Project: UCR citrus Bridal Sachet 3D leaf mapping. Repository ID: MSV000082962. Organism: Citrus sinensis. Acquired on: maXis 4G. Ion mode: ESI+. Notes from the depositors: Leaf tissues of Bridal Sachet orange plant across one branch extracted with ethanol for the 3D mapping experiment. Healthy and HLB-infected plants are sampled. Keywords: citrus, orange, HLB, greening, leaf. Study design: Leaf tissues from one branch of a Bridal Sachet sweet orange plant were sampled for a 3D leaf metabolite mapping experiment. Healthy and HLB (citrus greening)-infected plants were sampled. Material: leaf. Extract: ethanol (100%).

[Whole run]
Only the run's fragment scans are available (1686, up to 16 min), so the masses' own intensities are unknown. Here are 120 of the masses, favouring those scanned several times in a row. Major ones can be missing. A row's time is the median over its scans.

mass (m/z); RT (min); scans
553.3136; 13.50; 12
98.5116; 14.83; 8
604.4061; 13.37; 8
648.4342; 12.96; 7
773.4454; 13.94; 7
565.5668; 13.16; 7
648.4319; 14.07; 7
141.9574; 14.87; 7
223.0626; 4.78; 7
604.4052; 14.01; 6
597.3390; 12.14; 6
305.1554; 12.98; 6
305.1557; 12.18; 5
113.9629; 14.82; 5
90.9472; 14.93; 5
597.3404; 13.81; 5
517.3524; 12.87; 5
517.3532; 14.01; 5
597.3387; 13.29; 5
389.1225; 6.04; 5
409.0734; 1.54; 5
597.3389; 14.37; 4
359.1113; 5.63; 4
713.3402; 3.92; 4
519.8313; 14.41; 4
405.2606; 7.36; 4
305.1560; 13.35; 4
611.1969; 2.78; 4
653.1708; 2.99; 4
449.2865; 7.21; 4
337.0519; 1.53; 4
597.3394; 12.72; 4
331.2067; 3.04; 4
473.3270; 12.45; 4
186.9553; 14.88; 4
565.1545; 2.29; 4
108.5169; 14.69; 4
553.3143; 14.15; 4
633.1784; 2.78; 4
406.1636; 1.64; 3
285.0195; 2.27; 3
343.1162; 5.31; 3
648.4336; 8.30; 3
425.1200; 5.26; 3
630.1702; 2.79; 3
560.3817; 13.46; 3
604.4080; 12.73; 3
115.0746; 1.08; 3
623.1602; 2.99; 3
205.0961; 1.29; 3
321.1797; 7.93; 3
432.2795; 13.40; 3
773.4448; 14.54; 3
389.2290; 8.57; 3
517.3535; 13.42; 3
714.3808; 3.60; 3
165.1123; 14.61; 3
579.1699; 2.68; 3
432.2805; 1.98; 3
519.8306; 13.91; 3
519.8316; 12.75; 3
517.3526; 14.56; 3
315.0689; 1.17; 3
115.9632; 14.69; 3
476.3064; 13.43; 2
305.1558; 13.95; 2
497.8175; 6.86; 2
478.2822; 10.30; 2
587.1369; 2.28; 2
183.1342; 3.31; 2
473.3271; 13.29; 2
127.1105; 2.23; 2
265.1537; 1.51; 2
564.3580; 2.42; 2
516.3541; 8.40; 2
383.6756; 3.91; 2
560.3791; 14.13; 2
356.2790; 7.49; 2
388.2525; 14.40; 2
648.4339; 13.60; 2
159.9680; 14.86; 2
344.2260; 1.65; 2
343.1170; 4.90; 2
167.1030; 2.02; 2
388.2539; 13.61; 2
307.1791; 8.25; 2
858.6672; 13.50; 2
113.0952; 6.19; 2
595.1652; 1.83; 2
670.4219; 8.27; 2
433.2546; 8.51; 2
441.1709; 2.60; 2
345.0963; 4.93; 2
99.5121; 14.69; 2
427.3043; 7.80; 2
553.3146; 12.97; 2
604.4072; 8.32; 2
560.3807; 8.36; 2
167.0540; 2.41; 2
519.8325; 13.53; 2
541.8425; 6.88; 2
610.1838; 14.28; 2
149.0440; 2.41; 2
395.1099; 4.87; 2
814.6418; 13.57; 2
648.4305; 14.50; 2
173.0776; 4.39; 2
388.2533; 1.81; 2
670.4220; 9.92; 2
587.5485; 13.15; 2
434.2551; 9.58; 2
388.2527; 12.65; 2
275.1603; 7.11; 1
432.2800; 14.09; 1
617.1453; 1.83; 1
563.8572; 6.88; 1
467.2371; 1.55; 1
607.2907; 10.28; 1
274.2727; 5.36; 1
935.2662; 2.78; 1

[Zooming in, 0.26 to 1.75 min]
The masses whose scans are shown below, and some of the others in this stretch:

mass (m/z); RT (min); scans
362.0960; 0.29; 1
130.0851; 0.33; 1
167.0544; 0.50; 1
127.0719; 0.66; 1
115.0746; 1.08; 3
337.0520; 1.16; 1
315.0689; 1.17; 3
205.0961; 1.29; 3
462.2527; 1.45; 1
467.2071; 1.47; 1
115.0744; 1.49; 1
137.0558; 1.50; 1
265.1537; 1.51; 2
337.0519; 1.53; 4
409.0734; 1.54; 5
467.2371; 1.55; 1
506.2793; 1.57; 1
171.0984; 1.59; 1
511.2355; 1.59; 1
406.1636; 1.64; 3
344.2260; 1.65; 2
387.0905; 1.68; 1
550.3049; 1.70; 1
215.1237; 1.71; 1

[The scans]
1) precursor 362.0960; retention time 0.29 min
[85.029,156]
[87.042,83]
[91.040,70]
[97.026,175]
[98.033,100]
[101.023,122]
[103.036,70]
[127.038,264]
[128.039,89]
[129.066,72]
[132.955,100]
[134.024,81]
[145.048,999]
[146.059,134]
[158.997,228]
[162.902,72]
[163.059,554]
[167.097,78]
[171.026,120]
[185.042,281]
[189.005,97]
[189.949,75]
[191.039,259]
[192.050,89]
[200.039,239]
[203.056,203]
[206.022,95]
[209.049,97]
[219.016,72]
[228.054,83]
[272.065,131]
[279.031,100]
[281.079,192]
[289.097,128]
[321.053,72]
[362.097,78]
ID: Low-mass fragments fit 98.033 C3H4N3O+, 85.029 C4H5O2+. No confident formula. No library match.

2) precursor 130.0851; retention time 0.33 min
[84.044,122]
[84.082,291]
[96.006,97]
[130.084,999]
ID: Likely formula C6H11NO2 ([M+H]+, ion C6H12NO2+).
Chance of each structure for C6H11NO2 [M+H]+:
- 1-(azetidin-1-yl)-2-hydroxypropan-1-one, CC(O)C(=O)N1CCC1 (0.08)
- Pipecolic acid, O=C(O)C1CCCCN1 (0.03)
- none of these (0.89)
Peak formulas, by exact mass:
- 130.084: C6H12NO2+ precursor
- 84.082: C5H10N+ (CH2O2 lost)
- 84.044: C4H6NO+ (C2H6O lost)

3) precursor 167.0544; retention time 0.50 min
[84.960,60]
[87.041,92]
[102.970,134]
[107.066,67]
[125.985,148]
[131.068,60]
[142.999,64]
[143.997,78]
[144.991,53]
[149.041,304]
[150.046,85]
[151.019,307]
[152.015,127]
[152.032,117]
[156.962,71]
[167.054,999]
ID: Ion formula probably C5H11O6+. This scan alone may not settle the call.

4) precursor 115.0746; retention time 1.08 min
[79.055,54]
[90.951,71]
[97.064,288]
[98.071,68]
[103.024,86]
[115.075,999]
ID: Likely formula C6H10O2 ([M+H]+, ion C6H11O2+).
Chance of each structure for C6H10O2 [M+H]+:
- Caprolactone, O=C1CCCCCO1 (0.08)
- Gamma-Caprolactone, CCC1CCC(=O)O1 (0.05)
- none of these (0.87)
Peak formulas, by exact mass:
- 115.075: C6H11O2+ precursor
- 97.064: C6H9O+ (H2O lost)
- 79.055: C6H7+ (2 H2O lost)

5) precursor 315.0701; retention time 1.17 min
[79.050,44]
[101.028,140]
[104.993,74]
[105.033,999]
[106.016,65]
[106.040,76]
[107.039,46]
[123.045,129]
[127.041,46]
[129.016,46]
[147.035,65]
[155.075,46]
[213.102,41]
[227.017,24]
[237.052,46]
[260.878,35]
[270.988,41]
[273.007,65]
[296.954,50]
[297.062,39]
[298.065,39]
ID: [M+H]+ of C13H14O9; best candidate, uncertain: 2-benzoyloxy-3,4,5-trihydroxyhexanedioic acid, O=C(OC(C(=O)O)C(O)C(O)C(O)C(=O)O)c1ccccc1. This scan alone may not settle the call.
Chance of each structure for C13H14O9 [M+H]+:
- 2-benzoyloxy-3,4,5-trihydroxyhexanedioic acid, O=C(OC(C(=O)O)C(O)C(O)C(O)C(=O)O)c1ccccc1 (0.59)
- none of these (0.41)
Peak formulas, by exact mass:
- 129.016: C5H5O4+
- 123.045: C7H7O2+
- 105.033: C7H5O+

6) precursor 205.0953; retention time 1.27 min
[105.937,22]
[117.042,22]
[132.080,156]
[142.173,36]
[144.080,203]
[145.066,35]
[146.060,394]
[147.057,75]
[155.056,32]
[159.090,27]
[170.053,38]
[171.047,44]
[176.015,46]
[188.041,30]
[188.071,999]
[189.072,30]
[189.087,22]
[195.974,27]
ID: [M+H]+ of Tryptophan (C11H12N2O2); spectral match. NC(Cc1c[nH]c2ccccc12)C(=O)O The spectrum does not separate it from O=C(O)CNCc1c[nH]c2ccccc12. Compound class: Organoheterocyclic compounds > Indoles and derivatives.
Peak formulas, by exact mass:
- 188.071: C11H10NO2+ (NH3 lost)
- 159.090: C10H11N2+ (CH2O2 lost)
- 146.060: C9H8NO+ (C2H5NO lost)
- 144.080: C10H10N+ (CH3NO2 lost)
- 132.080: C9H10N+ (C2H3NO2 lost)

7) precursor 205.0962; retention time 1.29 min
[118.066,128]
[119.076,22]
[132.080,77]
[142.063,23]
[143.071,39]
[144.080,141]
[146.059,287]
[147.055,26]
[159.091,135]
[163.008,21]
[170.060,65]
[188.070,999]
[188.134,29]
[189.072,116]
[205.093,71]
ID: Level 2: Tryptophan | C11H12N2O2 | [M+H]+ | NC(Cc1c[nH]c2ccccc12)C(=O)O The isomer O=C(O)CNCc1c[nH]c2ccccc12 fits about as well. Belongs to Indoles and derivatives.
Peak formulas, by exact mass:
- 188.070: C11H10NO2+ (NH3 lost)
- 170.060: C11H8NO+ (H2O + NH3 lost)
- 159.091: C10H11N2+ (CH2O2 lost)
- 146.059: C9H8NO+ (C2H5NO lost)
- 144.080: C10H10N+ (CH3NO2 lost)
- 142.063: C10H8N+ (CH5NO2 lost)
- 132.080: C9H10N+ (C2H3NO2 lost)
- 118.066: C8H8N+ (C3H5NO2 lost)

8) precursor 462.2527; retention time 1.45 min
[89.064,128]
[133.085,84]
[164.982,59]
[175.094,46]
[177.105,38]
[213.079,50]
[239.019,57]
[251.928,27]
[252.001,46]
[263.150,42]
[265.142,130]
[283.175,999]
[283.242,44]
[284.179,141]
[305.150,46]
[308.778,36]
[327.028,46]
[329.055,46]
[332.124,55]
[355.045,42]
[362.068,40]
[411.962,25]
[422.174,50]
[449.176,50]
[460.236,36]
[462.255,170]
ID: Likely formula C18H36O12 ([M+NH4]+, ion C18H40NO12+). Class: Organooxygen compounds. This scan alone may not settle the call.
Chance of each structure for C18H36O12 [M+NH4]+:
- OCCOCCOCCOCCOCCOCCOC1OC(CO)C(O)C(O)C1O (in silico) (0.18)
- none of these (0.82)
Peak formulas, by exact mass:
- 462.255: C18H40NO12+ precursor
- 283.175: C12H27O7+
- 175.094: C8H15O4+
- 133.085: C6H13O3+

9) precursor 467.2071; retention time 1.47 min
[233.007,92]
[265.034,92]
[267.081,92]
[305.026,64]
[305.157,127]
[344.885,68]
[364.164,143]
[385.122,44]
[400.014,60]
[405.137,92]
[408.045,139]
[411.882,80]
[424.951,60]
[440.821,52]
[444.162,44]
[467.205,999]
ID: Elutes with scan 8, and together they fit one molecule, C18H36O12, as [M+NH4]+ there and [M+Na]+ here. That would make the ion C18H36NaO12+.

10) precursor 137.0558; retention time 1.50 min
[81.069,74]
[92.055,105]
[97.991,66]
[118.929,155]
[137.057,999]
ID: Ion formula probably C6H10NaO2+. Another ion of the same compound would help confirm this.

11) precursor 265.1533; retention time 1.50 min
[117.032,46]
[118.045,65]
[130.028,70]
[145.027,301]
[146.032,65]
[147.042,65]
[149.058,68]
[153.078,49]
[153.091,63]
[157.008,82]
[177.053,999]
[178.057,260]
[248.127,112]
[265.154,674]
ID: [M+H]+ of Feruloylputrescine (C14H20N2O3); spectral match. Oc1ccc(C=CC(=O)NCCCCN)cc1OC.
Peak formulas, by exact mass:
- 265.154: C14H21N2O3+ precursor
- 248.127: C14H18NO3+ (NH3 lost)
- 177.053: C10H9O3+ feruloyl acylium
- 149.058: C9H9O2+
- 145.027: C9H5O2+
- 117.032: C8H5O+

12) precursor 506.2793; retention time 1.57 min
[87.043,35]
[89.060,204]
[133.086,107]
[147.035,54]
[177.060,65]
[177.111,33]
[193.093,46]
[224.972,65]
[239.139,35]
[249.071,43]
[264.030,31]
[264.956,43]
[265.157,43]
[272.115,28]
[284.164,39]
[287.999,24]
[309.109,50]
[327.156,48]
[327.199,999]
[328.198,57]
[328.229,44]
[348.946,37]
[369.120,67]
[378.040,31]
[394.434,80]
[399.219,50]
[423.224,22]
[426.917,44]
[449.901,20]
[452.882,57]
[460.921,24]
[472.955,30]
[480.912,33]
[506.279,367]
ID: Likely formula C20H40O13 ([M+NH4]+, ion C20H44NO13+). Class: Organooxygen compounds. This scan alone may not settle the call.
Chance of each structure for C20H40O13 [M+NH4]+:
- OCCOCCOCCOCCOCCOCCOCCOC1OC(CO)C(O)C(O)C1O (in silico) (0.16)
- none of these (0.84)
Peak formulas, by exact mass:
- 506.279: C20H44NO13+ precursor
- 399.219: C17H35O10+
- 328.198: C13H30NO8+
- 327.199: C14H31O8+
- 265.157: C19H21O+
- 133.086: C6H13O3+
- 89.060: C4H9O2+

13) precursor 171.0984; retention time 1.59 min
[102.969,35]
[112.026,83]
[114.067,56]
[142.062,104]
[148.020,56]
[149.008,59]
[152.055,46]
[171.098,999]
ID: Ion formula probably C7H16NaO3+. Another ion of the same compound would help confirm this.

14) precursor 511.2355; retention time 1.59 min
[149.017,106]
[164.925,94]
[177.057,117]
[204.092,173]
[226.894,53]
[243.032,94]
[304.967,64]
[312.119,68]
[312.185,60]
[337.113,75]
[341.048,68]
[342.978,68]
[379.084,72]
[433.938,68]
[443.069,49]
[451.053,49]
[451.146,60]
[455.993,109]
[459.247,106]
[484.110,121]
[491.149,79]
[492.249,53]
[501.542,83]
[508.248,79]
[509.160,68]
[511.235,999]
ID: Elutes with scan 12, and together they fit one molecule, C20H40O13, as [M+NH4]+ there and [M+Na]+ here. That would make the ion C20H40NaO13+.

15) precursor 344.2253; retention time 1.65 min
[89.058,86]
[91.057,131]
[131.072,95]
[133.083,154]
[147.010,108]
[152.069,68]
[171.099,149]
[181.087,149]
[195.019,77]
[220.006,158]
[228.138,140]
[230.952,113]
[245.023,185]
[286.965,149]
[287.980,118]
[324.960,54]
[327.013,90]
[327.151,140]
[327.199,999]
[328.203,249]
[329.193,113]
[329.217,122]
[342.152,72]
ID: Ion formula C14H34NO8+; adduct and structure open. This scan alone may not settle the call. Much of the strong signal is not assigned to this ion.

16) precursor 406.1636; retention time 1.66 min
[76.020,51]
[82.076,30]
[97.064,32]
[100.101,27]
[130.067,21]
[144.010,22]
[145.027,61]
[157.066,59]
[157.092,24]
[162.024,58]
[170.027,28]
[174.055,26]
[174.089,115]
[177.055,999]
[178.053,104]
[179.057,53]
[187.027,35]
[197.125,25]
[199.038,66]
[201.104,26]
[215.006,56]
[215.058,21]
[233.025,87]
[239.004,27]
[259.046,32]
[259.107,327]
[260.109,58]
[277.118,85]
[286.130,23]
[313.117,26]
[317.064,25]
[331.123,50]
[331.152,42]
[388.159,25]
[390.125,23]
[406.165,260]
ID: Ion formula probably C24H24NO5+. This scan alone may not settle the call.
Peak formulas, by exact mass:
- 406.165: C24H24NO5+ precursor
- 199.038: C12H7O3+
- 177.055: C10H9O3+
- 145.027: C9H5O2+

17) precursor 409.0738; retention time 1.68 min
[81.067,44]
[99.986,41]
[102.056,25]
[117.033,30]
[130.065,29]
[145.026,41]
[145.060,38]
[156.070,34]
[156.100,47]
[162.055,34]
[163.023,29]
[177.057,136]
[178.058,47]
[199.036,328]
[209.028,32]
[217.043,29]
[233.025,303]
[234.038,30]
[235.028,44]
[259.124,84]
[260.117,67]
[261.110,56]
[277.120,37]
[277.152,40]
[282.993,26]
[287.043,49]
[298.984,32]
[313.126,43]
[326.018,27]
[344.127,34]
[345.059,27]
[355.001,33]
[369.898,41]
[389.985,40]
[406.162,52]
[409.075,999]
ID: Ion formula probably C16H18NaO11+.
Chance of each structure for C16H18O11 [M+Na]+:
- O-Feruloylgalactaric acid, COc1cc(C=CC(=O)OC(C(=O)O)C(O)C(O)C(O)C(=O)O)ccc1O (0.42)
- none of these (0.58)
Peak formulas, by exact mass:
- 409.075: C16H18NaO11+ precursor
- 345.059: C15H14NaO8+ (CH2O2 + H2O lost)
- 233.025: C6H10NaO8+
- 199.036: C10H8NaO3+
- 163.023: C5H7O6+
- 145.060: C8H10NaO+
- 117.033: C8H5O+

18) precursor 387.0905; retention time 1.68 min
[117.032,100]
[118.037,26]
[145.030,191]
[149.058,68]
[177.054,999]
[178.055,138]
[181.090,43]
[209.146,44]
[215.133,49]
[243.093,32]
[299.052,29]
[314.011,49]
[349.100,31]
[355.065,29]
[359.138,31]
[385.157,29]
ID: Likely formula C16H18O11 ([M+H]+, ion C16H19O11+). This scan alone may not settle the call.
Chance of each structure for C16H18O11 [M+H]+:
- O-Feruloylgalactaric acid, COc1cc(C=CC(=O)OC(C(=O)O)C(O)C(O)C(O)C(=O)O)ccc1O (0.26)
- none of these (0.74)
Peak formulas, by exact mass:
- 177.054: C10H9O3+
- 117.032: C8H5O+

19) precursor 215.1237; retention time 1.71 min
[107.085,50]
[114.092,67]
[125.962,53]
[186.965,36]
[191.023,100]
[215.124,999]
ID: Ion formula probably C9H20NaO4+. Another ion of the same compound would help confirm this.

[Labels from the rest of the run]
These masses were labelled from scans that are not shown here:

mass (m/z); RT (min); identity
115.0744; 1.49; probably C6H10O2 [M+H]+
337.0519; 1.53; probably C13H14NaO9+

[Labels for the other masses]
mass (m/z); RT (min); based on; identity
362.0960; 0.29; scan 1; unlabelled
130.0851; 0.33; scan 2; probably C6H11NO2 [M+H]+
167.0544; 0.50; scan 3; tentatively C5H11O6+
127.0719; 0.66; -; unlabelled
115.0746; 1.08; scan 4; probably C6H10O2 [M+H]+
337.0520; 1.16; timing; probably [M+Na]+ of the molecule that gives 315.0689 (C13H14O9)
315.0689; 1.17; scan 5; tentatively 2-benzoyloxy-3,4,5-trihydroxyhexanedioic acid, C13H14O9 [M+H]+
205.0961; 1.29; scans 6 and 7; putatively Tryptophan or an isomer, C11H12N2O2 [M+H]+
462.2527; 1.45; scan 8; probably C18H36O12 [M+NH4]+
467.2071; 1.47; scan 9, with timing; probably [M+Na]+ of the molecule that gives 462.2527 (C18H36O12)
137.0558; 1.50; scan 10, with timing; probably [M+Na]+ of the molecule that gives 115.0744 (C6H10O2)
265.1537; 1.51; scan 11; putatively Feruloylputrescine, C14H20N2O3 [M+H]+
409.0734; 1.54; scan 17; tentatively C16H18NaO11+
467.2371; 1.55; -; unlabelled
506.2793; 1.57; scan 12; probably C20H40O13 [M+NH4]+
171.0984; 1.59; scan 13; tentatively C7H16NaO3+
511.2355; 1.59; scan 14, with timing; probably [M+Na]+ of the molecule that gives 506.2793 (C20H40O13)
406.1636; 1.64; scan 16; tentatively C24H24NO5+
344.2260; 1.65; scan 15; probably C14H34NO8+ (the spectrum may be mixed)
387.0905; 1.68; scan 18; probably C16H18O11 [M+H]+
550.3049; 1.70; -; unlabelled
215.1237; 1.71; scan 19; tentatively C9H20NaO4+

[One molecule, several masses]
- At 1.17 min, 2 masses probably come from one molecule, tentatively 2-benzoyloxy-3,4,5-trihydroxyhexanedioic acid (C13H14O9): 315.0689 [M+H]+ and 337.0520 [M+Na]+.
- At 1.45 min, 2 masses probably come from one molecule, C18H36O12: 462.2527 [M+NH4]+ and 467.2071 [M+Na]+.
- At 1.49 min, 2 masses probably come from one molecule, C6H10O2: 115.0744 [M+H]+ and 137.0558 [M+Na]+.
- At 1.57 min, 2 masses probably come from one molecule, C20H40O13: 506.2793 [M+NH4]+ and 511.2355 [M+Na]+.